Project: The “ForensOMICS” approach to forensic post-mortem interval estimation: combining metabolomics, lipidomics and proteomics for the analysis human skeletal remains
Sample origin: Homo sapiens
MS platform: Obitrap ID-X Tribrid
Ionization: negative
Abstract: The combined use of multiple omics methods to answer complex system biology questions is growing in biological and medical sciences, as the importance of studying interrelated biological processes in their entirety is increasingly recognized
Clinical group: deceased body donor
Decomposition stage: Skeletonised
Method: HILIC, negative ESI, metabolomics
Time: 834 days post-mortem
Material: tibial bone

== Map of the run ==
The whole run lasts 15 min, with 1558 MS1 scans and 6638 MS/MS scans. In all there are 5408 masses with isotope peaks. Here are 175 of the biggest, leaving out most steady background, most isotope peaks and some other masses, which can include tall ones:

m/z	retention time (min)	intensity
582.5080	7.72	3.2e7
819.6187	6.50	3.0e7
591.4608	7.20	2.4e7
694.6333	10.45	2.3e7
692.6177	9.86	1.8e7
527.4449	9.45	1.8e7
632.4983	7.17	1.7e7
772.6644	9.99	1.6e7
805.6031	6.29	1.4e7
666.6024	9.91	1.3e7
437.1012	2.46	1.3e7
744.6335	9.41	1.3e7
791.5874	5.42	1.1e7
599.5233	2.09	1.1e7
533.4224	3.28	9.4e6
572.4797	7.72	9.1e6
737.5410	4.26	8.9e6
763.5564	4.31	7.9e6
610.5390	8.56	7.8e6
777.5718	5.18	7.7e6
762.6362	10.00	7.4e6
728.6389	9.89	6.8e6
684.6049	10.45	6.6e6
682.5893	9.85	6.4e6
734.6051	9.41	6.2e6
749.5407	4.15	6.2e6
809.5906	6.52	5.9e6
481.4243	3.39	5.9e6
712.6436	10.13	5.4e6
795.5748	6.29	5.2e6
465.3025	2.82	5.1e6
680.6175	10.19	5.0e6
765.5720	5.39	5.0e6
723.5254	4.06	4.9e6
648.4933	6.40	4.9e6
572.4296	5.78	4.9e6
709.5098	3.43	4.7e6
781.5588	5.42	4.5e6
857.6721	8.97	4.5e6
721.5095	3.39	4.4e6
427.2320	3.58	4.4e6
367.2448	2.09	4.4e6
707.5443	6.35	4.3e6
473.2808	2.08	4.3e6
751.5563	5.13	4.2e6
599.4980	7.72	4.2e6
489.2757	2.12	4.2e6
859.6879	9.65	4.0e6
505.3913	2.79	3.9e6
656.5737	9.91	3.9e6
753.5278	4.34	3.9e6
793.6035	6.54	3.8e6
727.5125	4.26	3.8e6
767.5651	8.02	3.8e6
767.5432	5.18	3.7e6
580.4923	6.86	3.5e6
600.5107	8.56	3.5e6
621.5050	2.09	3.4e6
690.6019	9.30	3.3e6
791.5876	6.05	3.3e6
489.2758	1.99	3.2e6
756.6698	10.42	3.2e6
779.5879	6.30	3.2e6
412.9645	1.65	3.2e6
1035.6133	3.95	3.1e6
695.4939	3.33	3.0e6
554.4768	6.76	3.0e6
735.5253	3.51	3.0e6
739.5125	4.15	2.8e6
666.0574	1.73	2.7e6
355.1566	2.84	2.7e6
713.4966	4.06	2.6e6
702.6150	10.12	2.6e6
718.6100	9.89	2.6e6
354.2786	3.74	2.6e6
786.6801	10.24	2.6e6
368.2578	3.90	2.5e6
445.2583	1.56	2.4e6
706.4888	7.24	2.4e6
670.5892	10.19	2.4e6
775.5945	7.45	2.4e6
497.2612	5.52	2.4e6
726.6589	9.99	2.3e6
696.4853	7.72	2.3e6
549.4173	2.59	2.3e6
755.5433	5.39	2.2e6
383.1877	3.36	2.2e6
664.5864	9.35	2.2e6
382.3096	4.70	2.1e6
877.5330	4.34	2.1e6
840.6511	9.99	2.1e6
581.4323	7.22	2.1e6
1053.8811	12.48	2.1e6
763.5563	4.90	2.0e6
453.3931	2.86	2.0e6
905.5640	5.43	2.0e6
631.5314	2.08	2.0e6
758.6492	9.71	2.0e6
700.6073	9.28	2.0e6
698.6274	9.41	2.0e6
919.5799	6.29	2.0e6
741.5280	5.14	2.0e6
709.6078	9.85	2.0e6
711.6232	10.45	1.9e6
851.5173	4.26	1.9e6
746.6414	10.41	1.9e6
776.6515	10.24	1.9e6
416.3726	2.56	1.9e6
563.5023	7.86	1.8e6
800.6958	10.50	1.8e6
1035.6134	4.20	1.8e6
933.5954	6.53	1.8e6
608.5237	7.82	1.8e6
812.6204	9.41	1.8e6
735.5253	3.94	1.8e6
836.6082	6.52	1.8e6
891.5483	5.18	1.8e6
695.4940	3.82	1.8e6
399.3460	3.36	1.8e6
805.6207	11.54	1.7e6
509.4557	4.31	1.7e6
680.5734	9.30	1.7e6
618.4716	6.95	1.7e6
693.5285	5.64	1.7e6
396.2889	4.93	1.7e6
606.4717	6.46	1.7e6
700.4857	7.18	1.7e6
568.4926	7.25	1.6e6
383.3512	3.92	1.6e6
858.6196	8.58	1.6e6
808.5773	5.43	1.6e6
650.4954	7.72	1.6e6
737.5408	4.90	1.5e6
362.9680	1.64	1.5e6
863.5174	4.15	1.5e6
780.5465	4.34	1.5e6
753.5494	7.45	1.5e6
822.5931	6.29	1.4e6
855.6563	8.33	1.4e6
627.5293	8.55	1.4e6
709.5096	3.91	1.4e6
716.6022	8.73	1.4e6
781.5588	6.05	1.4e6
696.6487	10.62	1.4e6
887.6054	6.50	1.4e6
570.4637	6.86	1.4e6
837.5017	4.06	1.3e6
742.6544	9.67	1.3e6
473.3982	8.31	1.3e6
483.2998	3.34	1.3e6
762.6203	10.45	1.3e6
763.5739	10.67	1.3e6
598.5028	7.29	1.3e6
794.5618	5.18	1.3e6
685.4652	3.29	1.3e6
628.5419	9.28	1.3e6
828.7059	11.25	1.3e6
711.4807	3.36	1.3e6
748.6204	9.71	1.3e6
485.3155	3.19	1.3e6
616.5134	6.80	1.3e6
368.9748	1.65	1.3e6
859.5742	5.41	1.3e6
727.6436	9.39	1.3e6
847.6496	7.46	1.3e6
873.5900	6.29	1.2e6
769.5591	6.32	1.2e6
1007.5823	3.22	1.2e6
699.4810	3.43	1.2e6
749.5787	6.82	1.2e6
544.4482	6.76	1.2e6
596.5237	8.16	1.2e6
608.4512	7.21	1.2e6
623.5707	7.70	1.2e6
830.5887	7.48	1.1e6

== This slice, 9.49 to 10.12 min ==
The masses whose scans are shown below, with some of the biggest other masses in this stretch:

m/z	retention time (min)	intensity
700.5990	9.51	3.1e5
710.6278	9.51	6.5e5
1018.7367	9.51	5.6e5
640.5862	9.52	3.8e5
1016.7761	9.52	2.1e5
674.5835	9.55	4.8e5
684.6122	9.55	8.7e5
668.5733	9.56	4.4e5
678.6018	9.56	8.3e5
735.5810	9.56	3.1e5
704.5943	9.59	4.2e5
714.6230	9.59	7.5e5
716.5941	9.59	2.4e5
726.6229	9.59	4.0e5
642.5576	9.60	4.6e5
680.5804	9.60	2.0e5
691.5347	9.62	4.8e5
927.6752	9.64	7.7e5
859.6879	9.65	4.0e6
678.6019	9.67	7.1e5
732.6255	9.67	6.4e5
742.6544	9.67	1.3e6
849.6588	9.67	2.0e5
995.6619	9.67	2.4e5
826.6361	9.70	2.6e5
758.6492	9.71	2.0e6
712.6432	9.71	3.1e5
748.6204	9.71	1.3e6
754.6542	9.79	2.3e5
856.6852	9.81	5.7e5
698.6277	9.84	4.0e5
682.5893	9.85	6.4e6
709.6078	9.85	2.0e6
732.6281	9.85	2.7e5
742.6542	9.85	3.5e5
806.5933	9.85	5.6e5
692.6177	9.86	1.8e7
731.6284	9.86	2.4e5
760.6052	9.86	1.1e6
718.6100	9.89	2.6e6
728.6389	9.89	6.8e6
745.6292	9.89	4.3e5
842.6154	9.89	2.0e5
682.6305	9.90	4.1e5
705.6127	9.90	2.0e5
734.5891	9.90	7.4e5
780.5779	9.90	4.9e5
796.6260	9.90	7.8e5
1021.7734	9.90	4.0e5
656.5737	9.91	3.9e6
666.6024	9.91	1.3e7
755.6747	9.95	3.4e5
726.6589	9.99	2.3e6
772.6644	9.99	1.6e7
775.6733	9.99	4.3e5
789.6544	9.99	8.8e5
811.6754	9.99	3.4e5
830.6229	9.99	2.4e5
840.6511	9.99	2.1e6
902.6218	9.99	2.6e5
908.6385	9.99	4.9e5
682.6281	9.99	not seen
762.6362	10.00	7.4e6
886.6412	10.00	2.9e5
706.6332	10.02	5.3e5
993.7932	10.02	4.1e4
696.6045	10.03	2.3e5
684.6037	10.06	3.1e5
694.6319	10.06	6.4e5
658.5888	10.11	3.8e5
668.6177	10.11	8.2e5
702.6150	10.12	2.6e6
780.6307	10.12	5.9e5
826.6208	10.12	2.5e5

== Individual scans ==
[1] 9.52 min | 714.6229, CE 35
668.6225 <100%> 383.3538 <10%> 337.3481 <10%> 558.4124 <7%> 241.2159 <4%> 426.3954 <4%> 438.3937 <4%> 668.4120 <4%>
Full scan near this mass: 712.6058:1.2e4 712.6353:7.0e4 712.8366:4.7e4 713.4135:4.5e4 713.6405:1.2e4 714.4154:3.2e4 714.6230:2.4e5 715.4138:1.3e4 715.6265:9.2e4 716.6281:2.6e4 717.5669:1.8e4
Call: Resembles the [M+HCOO]- spectrum of Cer 44:0;O4 (m/z 756.6723); the precursor differs by -C3H6. That gives C41H83NO5 ([M+HCOO]-). The scaffold is a hypothesis.
Peak assignments: m/z 241.2159 C15H29O2- | m/z 337.3481 C23H45O- | m/z 383.3538 C24H47O3- | m/z 668.6225 C41H82NO5- (CH2O2 lost)

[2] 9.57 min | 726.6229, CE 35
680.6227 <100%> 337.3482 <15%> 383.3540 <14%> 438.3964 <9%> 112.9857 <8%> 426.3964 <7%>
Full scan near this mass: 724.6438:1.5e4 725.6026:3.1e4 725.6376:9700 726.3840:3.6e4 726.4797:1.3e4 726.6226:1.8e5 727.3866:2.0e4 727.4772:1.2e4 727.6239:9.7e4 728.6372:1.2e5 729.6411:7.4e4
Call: Likely formula C42H83NO5 ([M+HCOO]-, ion C43H84NO7-). Confidence 0.99.
Peak assignments: m/z 337.3482 C23H45O- | m/z 426.3964 C26H52NO3- | m/z 438.3964 C27H52NO3- | m/z 680.6227 C42H82NO5- (CH2O2 lost)

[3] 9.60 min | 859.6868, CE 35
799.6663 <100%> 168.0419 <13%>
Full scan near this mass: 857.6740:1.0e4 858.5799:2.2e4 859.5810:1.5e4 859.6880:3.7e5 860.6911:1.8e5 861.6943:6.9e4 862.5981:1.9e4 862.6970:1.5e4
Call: SM 42:1;O2, C47H95N2O6P, [M+HCOO]-; sphingomyelin by its class-specific fragments.
Peak assignments: m/z 168.0419 C4H11NO4P- | m/z 799.6663 C46H92N2O6P- (C2H4O2 lost)

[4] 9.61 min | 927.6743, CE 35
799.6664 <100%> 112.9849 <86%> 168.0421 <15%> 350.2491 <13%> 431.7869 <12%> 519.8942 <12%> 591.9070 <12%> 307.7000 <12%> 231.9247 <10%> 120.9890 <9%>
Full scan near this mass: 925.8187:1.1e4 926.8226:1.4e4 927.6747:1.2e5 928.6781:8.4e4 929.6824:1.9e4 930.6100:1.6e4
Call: Comes out with scan 3, and together they fit one molecule, C47H95N2O6P, as [M+HCOO]- there and [M+HCOO+HCOONa]- here. The ion is then C49H97N2NaO10P-.
Peak assignments: m/z 112.9849 C2H2NaO4- | m/z 350.2491 C24H32NO-

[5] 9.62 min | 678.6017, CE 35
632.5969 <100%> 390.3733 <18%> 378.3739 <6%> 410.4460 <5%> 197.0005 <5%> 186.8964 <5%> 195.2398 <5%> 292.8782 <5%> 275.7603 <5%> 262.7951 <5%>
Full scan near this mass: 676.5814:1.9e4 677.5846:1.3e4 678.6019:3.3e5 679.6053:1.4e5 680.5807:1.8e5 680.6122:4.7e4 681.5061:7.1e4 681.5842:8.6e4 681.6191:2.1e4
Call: The ion is C42H80NO5-. Confidence 0.99.
Peak assignments: m/z 378.3739 C25H48NO- | m/z 390.3733 C26H48NO- | m/z 632.5969 C41H78NO3- (CH2O2 lost)

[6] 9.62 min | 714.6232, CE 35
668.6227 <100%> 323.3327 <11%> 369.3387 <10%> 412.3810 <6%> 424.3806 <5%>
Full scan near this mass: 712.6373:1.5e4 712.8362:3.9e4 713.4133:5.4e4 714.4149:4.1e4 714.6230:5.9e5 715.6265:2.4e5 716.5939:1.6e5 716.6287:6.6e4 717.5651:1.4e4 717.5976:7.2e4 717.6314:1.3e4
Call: Likely formula C41H83NO5 ([M+HCOO]-, ion C42H84NO7-). Confidence 0.97. Likely class: Sphingolipids.
Peak assignments: m/z 323.3327 C22H43O- | m/z 412.3810 C25H50NO3- | m/z 424.3806 C26H50NO3- | m/z 668.6227 C41H82NO5- (CH2O2 lost)

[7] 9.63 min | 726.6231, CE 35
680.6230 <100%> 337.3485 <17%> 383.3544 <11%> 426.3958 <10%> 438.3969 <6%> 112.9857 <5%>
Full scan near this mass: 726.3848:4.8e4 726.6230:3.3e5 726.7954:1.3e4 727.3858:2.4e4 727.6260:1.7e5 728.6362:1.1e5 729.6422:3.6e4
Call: The ion is C43H84NO7-. Confidence 0.99.
Peak assignments: m/z 337.3485 C23H45O- | m/z 426.3958 C26H52NO3- | m/z 438.3969 C27H52NO3- | m/z 680.6230 C42H82NO5- (CH2O2 lost)

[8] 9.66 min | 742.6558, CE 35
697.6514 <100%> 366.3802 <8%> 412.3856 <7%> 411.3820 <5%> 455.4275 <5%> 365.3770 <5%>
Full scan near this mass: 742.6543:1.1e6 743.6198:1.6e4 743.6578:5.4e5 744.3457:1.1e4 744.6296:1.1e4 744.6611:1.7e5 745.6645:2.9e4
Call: Likely formula C43H87NO5 ([M+HCOO]-, ion C44H88NO7-). Confidence 0.83.
Peak assignments: m/z 365.3770 C25H49O- | m/z 411.3820 C26H51O3-

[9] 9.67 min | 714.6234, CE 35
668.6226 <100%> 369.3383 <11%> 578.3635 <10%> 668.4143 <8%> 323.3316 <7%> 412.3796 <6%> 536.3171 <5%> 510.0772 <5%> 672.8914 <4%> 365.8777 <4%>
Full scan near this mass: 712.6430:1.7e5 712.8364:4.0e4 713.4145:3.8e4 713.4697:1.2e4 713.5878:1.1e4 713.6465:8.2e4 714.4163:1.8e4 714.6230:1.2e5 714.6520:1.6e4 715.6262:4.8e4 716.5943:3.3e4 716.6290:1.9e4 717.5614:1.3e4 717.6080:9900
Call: Likely formula C41H83NO5 ([M+HCOO]-, ion C42H84NO7-). Confidence 0.93.
Peak assignments: m/z 323.3316 C22H43O- | m/z 412.3796 C25H50NO3- | m/z 668.6226 C41H82NO5- (CH2O2 lost)

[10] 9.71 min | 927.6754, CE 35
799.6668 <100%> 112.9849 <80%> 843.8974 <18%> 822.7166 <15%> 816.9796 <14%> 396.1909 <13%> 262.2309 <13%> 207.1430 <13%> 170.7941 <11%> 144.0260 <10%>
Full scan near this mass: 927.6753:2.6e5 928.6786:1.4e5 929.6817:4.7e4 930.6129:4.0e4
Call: Appears at about the same time as scan 3, and together they fit one molecule, C47H95N2O6P, as [M+HCOO]- there and [M+HCOO+HCOONa]- here. The ion is then C49H97N2NaO10P-.
Peak assignments: m/z 112.9849 C2H2NaO4- | m/z 144.0260 C3H7NNaO4- | m/z 822.7166 C48H97NNaO7-

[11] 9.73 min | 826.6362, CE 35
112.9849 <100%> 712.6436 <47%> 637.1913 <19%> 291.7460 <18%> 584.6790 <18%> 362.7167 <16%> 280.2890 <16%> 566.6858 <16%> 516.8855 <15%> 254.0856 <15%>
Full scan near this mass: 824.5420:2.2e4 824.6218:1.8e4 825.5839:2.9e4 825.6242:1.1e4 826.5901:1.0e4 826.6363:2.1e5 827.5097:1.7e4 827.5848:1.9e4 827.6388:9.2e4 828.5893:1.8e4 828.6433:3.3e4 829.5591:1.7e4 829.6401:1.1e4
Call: Tentative composition C45H89NNaO10-. This ion alone may not settle the call.

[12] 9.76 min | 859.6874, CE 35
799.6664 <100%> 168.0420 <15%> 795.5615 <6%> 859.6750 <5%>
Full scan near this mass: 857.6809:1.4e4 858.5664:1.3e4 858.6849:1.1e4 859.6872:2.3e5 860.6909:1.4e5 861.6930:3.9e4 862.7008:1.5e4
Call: Lipid: SM 42:1;O2 (C47H95N2O6P, [M+HCOO]-).
Peak assignments: m/z 168.0420 C4H11NO4P- | m/z 799.6664 C46H92N2O6P- (C2H4O2 lost)

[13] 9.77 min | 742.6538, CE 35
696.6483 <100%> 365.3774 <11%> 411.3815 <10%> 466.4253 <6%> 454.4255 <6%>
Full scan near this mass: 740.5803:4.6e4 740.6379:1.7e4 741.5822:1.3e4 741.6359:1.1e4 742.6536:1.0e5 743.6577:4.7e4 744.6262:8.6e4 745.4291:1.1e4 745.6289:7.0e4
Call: The ion is C44H88NO7-. Confidence 1.00. Likely class: Sphingolipids.
Peak assignments: m/z 365.3774 C25H49O- | m/z 411.3815 C26H51O3- | m/z 454.4255 C28H56NO3- | m/z 466.4253 C29H56NO3- | m/z 696.6483 C43H86NO5- (CH2O2 lost)

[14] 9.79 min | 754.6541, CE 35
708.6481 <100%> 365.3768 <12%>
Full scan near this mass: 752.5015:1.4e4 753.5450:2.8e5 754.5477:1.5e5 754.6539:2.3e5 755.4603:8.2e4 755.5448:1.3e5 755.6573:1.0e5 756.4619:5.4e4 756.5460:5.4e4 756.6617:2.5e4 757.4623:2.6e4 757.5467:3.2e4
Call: The ion is C45H88NO7-. Confidence 1.00.
Peak assignments: m/z 365.3768 C25H49O- | m/z 708.6481 C44H86NO5- (CH2O2 lost)

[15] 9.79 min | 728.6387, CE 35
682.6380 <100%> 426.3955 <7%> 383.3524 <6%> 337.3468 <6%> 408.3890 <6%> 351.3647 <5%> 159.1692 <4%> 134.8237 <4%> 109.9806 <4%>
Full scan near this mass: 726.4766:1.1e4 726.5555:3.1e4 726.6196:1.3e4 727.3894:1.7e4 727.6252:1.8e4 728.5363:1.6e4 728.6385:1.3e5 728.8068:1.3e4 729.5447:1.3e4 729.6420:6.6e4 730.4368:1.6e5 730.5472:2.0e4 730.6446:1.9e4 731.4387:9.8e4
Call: The ion is C43H86NO7-. Confidence 0.98. Likely class: Sphingolipids.
Peak assignments: m/z 337.3468 C23H45O- | m/z 351.3647 C24H47O- | m/z 383.3524 C24H47O3- | m/z 426.3955 C26H52NO3- | m/z 682.6380 C42H84NO5- (CH2O2 lost)

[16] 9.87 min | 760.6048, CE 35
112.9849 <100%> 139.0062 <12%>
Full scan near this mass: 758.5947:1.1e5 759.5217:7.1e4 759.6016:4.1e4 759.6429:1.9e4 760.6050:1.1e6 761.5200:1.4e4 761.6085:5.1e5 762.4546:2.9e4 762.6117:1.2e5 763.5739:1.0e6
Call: The ion is C44H83NNaO7-. This ion alone may not settle the call. Confidence 0.98.
Peak assignments: m/z 112.9849 C2H2NaO4-

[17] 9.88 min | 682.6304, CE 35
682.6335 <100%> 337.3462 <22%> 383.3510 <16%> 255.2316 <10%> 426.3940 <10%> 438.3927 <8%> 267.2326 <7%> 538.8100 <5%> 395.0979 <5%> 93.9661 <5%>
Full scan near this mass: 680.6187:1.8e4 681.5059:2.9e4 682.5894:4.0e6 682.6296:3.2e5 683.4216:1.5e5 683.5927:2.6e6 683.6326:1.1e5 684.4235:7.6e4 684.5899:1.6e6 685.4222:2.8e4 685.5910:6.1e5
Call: The ion is C42H84NO5-. Confidence 0.98.
Peak assignments: m/z 255.2316 C16H31O2- | m/z 267.2326 C17H31O2- | m/z 337.3462 C23H45O- | m/z 383.3510 C24H47O3- | m/z 426.3940 C26H52NO3- | m/z 438.3927 C27H52NO3- | m/z 682.6335 precursor

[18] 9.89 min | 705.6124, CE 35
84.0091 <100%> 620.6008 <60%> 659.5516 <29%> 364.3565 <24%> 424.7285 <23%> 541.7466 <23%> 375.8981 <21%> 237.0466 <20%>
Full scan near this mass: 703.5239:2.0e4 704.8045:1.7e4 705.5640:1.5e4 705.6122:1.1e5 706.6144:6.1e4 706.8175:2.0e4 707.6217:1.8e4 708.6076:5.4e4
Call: Formula candidates: C43H81N2O5- 0.10. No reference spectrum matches.

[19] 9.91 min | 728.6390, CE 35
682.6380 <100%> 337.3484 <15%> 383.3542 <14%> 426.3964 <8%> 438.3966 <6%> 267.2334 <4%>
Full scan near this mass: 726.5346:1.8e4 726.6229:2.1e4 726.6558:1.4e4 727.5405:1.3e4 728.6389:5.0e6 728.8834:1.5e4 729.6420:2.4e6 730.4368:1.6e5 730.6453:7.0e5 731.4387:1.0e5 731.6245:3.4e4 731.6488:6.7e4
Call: Appears at about the same time as scan 17, and together they fit one molecule, C42H85NO5, as [M-H]- there and [M+HCOO]- here. So this ion is probably C43H86NO7-.
Peak assignments: m/z 267.2334 C17H31O2- | m/z 337.3484 C23H45O- | m/z 426.3964 C26H52NO3- | m/z 438.3966 C27H52NO3- | m/z 682.6380 C42H84NO5- (CH2O2 lost)

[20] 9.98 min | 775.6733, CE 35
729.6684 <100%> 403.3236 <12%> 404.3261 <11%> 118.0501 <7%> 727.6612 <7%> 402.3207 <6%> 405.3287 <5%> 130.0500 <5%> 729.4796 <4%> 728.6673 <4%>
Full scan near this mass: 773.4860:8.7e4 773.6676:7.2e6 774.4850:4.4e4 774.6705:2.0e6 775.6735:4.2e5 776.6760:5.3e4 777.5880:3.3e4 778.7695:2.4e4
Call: Mass differences fit CH2O2 to 729.6684. No confident formula. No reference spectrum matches.

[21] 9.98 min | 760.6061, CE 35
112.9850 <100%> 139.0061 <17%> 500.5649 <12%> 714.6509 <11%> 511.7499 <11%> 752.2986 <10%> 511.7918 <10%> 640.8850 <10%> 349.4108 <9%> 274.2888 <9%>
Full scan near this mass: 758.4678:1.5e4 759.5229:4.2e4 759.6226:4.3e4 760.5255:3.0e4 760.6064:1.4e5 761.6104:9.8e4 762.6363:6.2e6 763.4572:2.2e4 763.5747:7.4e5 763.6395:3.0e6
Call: Tentative composition C44H83NNaO7-. This ion alone may not settle the call. Confidence 0.58.
Peak assignments: m/z 112.9850 C2H2NaO4-

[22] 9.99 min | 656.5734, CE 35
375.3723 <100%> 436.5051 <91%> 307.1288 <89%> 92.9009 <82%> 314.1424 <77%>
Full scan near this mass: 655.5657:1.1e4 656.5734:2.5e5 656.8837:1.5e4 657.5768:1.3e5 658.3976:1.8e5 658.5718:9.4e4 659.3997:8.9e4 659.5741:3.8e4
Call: Tentative composition C40H79ClNO3-. This ion alone may not settle the call.

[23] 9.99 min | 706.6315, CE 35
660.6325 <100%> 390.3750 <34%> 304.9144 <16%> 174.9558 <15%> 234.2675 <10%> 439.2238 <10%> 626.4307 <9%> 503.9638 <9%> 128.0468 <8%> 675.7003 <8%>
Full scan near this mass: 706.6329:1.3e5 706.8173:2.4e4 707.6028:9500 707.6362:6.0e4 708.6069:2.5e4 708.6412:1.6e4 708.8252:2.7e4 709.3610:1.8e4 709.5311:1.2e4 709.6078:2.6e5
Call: Likely formula C43H83NO3 ([M+HCOO]-, ion C44H84NO5-). Confidence 0.81.
Peak assignments: m/z 390.3750 C26H48NO- | m/z 660.6325 C43H82NO3- (CH2O2 lost)

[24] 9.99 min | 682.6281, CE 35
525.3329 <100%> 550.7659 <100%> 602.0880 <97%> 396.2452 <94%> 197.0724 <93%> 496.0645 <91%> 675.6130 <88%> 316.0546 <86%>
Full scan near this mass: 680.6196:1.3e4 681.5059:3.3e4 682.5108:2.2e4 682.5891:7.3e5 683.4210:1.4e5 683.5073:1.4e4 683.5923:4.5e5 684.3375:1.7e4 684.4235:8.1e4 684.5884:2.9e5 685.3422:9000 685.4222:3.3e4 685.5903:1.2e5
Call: Tentative composition C42H84NO5-. This ion alone may not settle the call. Some main peaks are unassigned, so the spectrum may be mixed.

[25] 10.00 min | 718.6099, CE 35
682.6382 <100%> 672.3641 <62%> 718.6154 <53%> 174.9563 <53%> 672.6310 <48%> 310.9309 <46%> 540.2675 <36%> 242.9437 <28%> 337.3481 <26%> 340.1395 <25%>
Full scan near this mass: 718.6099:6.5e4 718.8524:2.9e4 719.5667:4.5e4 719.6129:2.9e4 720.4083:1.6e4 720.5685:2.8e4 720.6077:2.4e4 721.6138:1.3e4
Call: This mass peaks at the same time as that of scan 15, and the two masses fit one molecule, C42H85NO5, as [M+HCOO]- there and [M+Cl]- here. So this ion is probably C42H85ClNO5-.

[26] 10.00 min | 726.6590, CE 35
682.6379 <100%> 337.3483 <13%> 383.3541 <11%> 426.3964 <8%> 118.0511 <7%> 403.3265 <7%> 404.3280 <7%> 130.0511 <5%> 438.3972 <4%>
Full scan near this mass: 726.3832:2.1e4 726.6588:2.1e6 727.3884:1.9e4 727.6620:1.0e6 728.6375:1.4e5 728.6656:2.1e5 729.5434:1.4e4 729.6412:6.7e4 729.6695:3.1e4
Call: Probably Cer 44:0;O5, C44H89NO6, as [M-H]-. This ion alone may not settle the call. Confidence 0.83.
Peak assignments: m/z 118.0511 C4H8NO3- | m/z 130.0511 C5H8NO3- | m/z 337.3483 C23H45O- | m/z 426.3964 C26H52NO3- | m/z 438.3972 C27H52NO3- | m/z 682.6379 C42H84NO5- (C2H4O lost)

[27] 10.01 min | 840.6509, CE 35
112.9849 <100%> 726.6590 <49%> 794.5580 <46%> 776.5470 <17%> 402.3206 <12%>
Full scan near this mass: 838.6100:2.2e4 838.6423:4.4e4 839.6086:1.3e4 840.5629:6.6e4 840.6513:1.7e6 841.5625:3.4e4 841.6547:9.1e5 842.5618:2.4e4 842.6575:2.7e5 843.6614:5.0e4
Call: Comes out with scan 26, and together they fit one molecule, C44H89NO6, as [M-H]- there and [M+CF3COO]- here. Without that clue: Tentative composition C46H91NNaO10-. This ion alone may not settle the call. Confidence 0.87.
Peak assignments: m/z 112.9849 C2H2NaO4- | m/z 402.3206 C22H44NO5- | m/z 726.6590 C44H88NO6-

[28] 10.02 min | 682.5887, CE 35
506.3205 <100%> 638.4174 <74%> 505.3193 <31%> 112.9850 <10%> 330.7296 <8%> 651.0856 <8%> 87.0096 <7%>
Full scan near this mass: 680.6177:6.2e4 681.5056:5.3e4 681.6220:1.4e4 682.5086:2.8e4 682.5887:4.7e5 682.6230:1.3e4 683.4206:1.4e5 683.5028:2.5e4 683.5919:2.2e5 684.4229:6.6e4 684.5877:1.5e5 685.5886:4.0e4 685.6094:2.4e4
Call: Tentative composition C42H81ClNO3-. This ion alone may not settle the call. Some main peaks are unassigned, so the spectrum may be mixed.

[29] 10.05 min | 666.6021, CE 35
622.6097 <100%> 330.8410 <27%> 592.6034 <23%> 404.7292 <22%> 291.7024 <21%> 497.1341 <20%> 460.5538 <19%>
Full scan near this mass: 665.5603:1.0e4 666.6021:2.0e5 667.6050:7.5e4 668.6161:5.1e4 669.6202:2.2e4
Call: Comes out with scan 22, and together they fit one molecule, C40H79NO3, as [M+Cl]- there and [M+HCOO]- here. The ion is then C41H80NO5-.
Peak assignments: m/z 592.6034 C39H78NO2- (C2H2O3 lost) | m/z 622.6097 C40H80NO3- (CO2 lost)

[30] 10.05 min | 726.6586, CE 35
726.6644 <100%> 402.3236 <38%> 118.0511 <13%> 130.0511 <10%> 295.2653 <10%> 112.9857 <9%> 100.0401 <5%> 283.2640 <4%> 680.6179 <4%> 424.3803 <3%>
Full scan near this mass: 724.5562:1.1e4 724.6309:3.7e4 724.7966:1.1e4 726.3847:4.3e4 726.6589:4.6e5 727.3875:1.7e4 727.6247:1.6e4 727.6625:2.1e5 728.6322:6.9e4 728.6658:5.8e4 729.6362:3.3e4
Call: Probably Cer 44:0;O5, C44H89NO6, as [M-H]-. This ion alone may not settle the call. Confidence 0.83.
Peak assignments: m/z 100.0401 C4H6NO2- | m/z 118.0511 C4H8NO3- | m/z 130.0511 C5H8NO3- | m/z 283.2640 C18H35O2- | m/z 295.2653 C19H35O2- | m/z 402.3236 C22H44NO5- | m/z 424.3803 C26H50NO3- | m/z 680.6179 C42H82NO5- (C2H6O lost) | m/z 726.6644 precursor

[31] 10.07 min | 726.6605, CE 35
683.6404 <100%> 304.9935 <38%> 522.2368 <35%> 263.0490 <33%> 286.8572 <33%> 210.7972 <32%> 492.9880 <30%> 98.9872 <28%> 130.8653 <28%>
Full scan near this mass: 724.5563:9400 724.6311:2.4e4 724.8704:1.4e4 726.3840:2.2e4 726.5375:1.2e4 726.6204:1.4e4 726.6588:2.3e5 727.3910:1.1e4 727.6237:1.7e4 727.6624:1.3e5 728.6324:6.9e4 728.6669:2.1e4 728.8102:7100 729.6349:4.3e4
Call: Tentative composition C44H88NO6-. This ion alone may not settle the call. Some main peaks are unassigned, so the spectrum may be mixed.

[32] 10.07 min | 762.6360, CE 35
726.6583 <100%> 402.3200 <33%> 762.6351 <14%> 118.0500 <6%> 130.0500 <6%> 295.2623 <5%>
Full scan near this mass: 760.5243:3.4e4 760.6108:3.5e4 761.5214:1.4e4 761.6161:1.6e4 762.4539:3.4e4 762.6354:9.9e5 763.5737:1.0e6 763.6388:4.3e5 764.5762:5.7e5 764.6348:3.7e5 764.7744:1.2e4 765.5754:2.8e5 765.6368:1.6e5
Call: Elutes with scan 26, and together they fit one molecule, C44H89NO6, as [M-H]- there and [M+Cl]- here. Tentatively the lipid Cer 44:0;O5 (C44H89NO6, [M+Cl]-). Confidence 0.64.
Peak assignments: m/z 118.0500 C4H8NO3- | m/z 130.0500 C5H8NO3- | m/z 295.2623 C19H35O2- | m/z 402.3200 C22H44NO5- | m/z 726.6583 C44H88NO6- (HCl lost) | m/z 762.6351 precursor

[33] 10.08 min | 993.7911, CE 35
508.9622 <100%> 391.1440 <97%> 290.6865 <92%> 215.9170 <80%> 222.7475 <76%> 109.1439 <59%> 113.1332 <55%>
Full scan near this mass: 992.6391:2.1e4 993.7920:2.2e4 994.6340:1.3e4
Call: Tentative composition C66H105O6-. This scan alone may not settle the call. Some main peaks are unassigned, so the spectrum may be mixed.

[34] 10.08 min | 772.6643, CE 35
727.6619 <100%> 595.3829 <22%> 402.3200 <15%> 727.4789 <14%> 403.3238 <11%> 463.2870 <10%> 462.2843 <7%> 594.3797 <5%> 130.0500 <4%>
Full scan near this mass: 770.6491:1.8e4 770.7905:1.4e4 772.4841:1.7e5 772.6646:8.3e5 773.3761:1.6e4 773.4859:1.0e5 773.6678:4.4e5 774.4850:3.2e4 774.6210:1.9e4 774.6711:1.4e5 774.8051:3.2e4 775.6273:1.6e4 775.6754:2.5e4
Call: Appears at about the same time as scan 26, and together they fit one molecule, C44H89NO6, as [M-H]- there and [M+HCOO]- here. So this ion is probably C45H90NO8-.
Peak assignments: m/z 130.0500 C5H8NO3- | m/z 402.3200 C22H44NO5-

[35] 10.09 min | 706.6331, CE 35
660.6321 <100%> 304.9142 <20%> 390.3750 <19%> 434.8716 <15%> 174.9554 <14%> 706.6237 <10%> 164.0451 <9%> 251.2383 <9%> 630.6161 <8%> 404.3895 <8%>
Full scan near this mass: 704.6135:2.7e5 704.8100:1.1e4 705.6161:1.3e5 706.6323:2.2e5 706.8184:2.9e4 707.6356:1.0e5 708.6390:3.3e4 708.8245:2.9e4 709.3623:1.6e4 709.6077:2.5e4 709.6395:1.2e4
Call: Tentatively the lipid Cer 43:2;O2 (C43H83NO3, [M+HCOO]-). Confidence 0.62.
Peak assignments: m/z 251.2383 C17H31O- | m/z 390.3750 C26H48NO- | m/z 404.3895 C27H50NO- | m/z 630.6161 C42H80NO2- (C2H4O3 lost) | m/z 660.6321 C43H82NO3- (CH2O2 lost)

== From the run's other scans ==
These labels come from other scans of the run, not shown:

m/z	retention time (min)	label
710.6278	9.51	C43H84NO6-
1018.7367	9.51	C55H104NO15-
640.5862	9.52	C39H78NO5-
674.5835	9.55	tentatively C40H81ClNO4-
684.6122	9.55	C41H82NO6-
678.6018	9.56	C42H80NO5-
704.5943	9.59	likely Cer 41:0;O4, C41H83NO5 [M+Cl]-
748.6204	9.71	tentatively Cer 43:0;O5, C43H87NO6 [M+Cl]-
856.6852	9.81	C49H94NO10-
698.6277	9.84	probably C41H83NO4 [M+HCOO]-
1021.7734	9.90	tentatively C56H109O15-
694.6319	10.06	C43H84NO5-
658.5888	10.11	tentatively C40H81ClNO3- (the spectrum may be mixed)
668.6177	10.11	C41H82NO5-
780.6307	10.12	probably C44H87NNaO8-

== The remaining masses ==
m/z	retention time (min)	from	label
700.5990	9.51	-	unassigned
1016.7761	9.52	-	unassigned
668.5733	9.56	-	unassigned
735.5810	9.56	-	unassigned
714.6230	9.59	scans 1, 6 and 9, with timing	probably [M+HCOO]- of the molecule that gives 704.5943 (likely Cer 41:0;O4)
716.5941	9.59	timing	probably [M+Cl]- of the molecule that gives 726.6229 (C42H83NO5)
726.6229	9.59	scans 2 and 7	probably C42H83NO5 [M+HCOO]-
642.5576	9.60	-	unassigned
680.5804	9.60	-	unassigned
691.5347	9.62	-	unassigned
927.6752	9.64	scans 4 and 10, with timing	probably [M+HCOO+HCOONa]- of the molecule that gives 859.6879 (SM 42:1;O2)
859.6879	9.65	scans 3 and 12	SM 42:1;O2, C47H95N2O6P [M+HCOO]-
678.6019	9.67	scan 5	C42H80NO5-
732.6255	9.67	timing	probably [M+Cl]- of the molecule that gives 742.6544 (C43H87NO5)
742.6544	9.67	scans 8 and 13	probably C43H87NO5 [M+HCOO]-
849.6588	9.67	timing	probably [M+Cl]- of the molecule that gives 859.6879 (SM 42:1;O2)
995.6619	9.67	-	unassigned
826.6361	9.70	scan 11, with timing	tentatively C45H89NNaO10-, though it may just be [M+CF3COO]- of the molecule that gives 748.6204 (tentatively Cer 43:0;O5)
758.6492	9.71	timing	probably [M+HCOO]- of the molecule that gives 748.6204 (tentatively Cer 43:0;O5)
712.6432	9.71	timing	probably [M-H]- of the molecule that gives 748.6204 (tentatively Cer 43:0;O5)
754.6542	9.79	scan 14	C45H88NO7-
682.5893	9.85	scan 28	tentatively C42H81ClNO3- (the spectrum may be mixed), which with 692.6177 and 709.6078 fits [M+Cl]- of C42H81NO3
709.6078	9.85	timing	probably [M+NO3]- of the molecule that gives 682.5893 (tentatively C42H81NO3)
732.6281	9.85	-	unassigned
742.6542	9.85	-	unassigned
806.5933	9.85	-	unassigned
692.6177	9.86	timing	probably [M+HCOO]- of the molecule that gives 682.5893 (tentatively C42H81NO3)
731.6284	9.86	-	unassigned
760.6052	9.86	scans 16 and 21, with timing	probably C44H83NNaO7-, though it may just be [M+CF3COO]- of the molecule that gives 682.5893 (tentatively C42H81NO3)
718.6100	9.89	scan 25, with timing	probably [M+Cl]- of the molecule that gives 728.6389 (C42H85NO5)
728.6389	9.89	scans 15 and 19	C43H86NO7-, which with 718.6100, 745.6292 and 796.6260 fits [M+HCOO]- of C42H85NO5
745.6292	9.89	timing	probably [M+NO3]- of the molecule that gives 728.6389 (C42H85NO5)
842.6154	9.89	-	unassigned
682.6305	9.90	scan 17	C42H84NO5-
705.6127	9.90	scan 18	unassigned
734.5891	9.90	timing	probably [M+HCOO+HCOONa]- of the molecule that gives 666.6024 (tentatively C40H79NO3)
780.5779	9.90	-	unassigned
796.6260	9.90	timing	probably [M+HCOO+HCOONa]- of the molecule that gives 728.6389 (C42H85NO5)
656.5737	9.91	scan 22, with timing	probably [M+Cl]- of the molecule that gives 666.6024 (tentatively C40H79NO3)
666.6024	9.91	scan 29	tentatively C41H80NO5-, which with 656.5737 and 734.5891 fits [M+HCOO]- of C40H79NO3
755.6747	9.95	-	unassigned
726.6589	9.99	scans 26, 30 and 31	likely Cer 44:0;O5, C44H89NO6 [M-H]-
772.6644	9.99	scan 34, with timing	probably [M+HCOO]- of the molecule that gives 726.6589 (likely Cer 44:0;O5)
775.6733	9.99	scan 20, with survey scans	probably an isotope peak of 772.6644
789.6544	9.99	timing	probably [M+NO3]- of the molecule that gives 726.6589 (likely Cer 44:0;O5)
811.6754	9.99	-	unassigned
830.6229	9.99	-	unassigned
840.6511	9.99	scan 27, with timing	tentatively C46H91NNaO10-, though it may just be [M+CF3COO]- of the molecule that gives 726.6589 (likely Cer 44:0;O5)
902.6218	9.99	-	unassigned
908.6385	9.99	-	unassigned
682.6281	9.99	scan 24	tentatively C42H84NO5- (the spectrum may be mixed) (not in the survey scan, so doubtful)
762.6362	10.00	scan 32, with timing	probably [M+Cl]- of the molecule that gives 726.6589 (likely Cer 44:0;O5)
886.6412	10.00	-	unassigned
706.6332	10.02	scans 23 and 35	tentatively Cer 43:2;O2, C43H83NO3 [M+HCOO]-
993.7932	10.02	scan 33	tentatively C66H105O6- (the spectrum may be mixed)
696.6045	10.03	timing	probably [M+Cl]- of the molecule that gives 706.6332 (tentatively Cer 43:2;O2)
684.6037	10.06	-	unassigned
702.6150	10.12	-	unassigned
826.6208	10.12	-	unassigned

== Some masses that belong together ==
- At 9.59 min, 2 masses probably come from one molecule, likely Cer 41:0;O4 (C41H83NO5): 704.5943 [M+Cl]- and 714.6230 [M+HCOO]-.
- At 9.59 min, 2 masses probably come from one molecule, C42H83NO5: 726.6229 [M+HCOO]- and 716.5941 [M+Cl]-.
- At 9.65 min, 3 masses probably come from one molecule, SM 42:1;O2 (C47H95N2O6P): 859.6879 [M+HCOO]-, 849.6588 [M+Cl]- and 927.6752 [M+HCOO+HCOONa]-.
- At 9.67 min, 2 masses probably come from one molecule, C43H87NO5: 742.6544 [M+HCOO]- and 732.6255 [M+Cl]-.
- At 9.71 min, 3 masses probably come from one molecule, tentatively Cer 43:0;O5 (C43H87NO6): 748.6204 [M+Cl]-, 712.6432 [M-H]- and 758.6492 [M+HCOO]-.
- At 9.85 min, 3 masses probably come from one molecule, C42H81NO3: 682.5893 [M+Cl]-, 692.6177 [M+HCOO]- and 709.6078 [M+NO3]-.
- At 9.89 min, 4 masses probably come from one molecule, C42H85NO5: 728.6389 [M+HCOO]-, 718.6100 [M+Cl]-, 745.6292 [M+NO3]- and 796.6260 [M+HCOO+HCOONa]-.
- At 9.91 min, 3 masses probably come from one molecule, C40H79NO3: 666.6024 [M+HCOO]-, 656.5737 [M+Cl]- and 734.5891 [M+HCOO+HCOONa]-.
- At 9.99 min, 4 masses probably come from one molecule, likely Cer 44:0;O5 (C44H89NO6): 726.6589 [M-H]-, 772.6644 [M+HCOO]-, 762.6362 [M+Cl]- and 789.6544 [M+NO3]-.
- At 10.02 min, 2 masses probably come from one molecule, tentatively Cer 43:2;O2 (C43H83NO3): 706.6332 [M+HCOO]- and 696.6045 [M+Cl]-.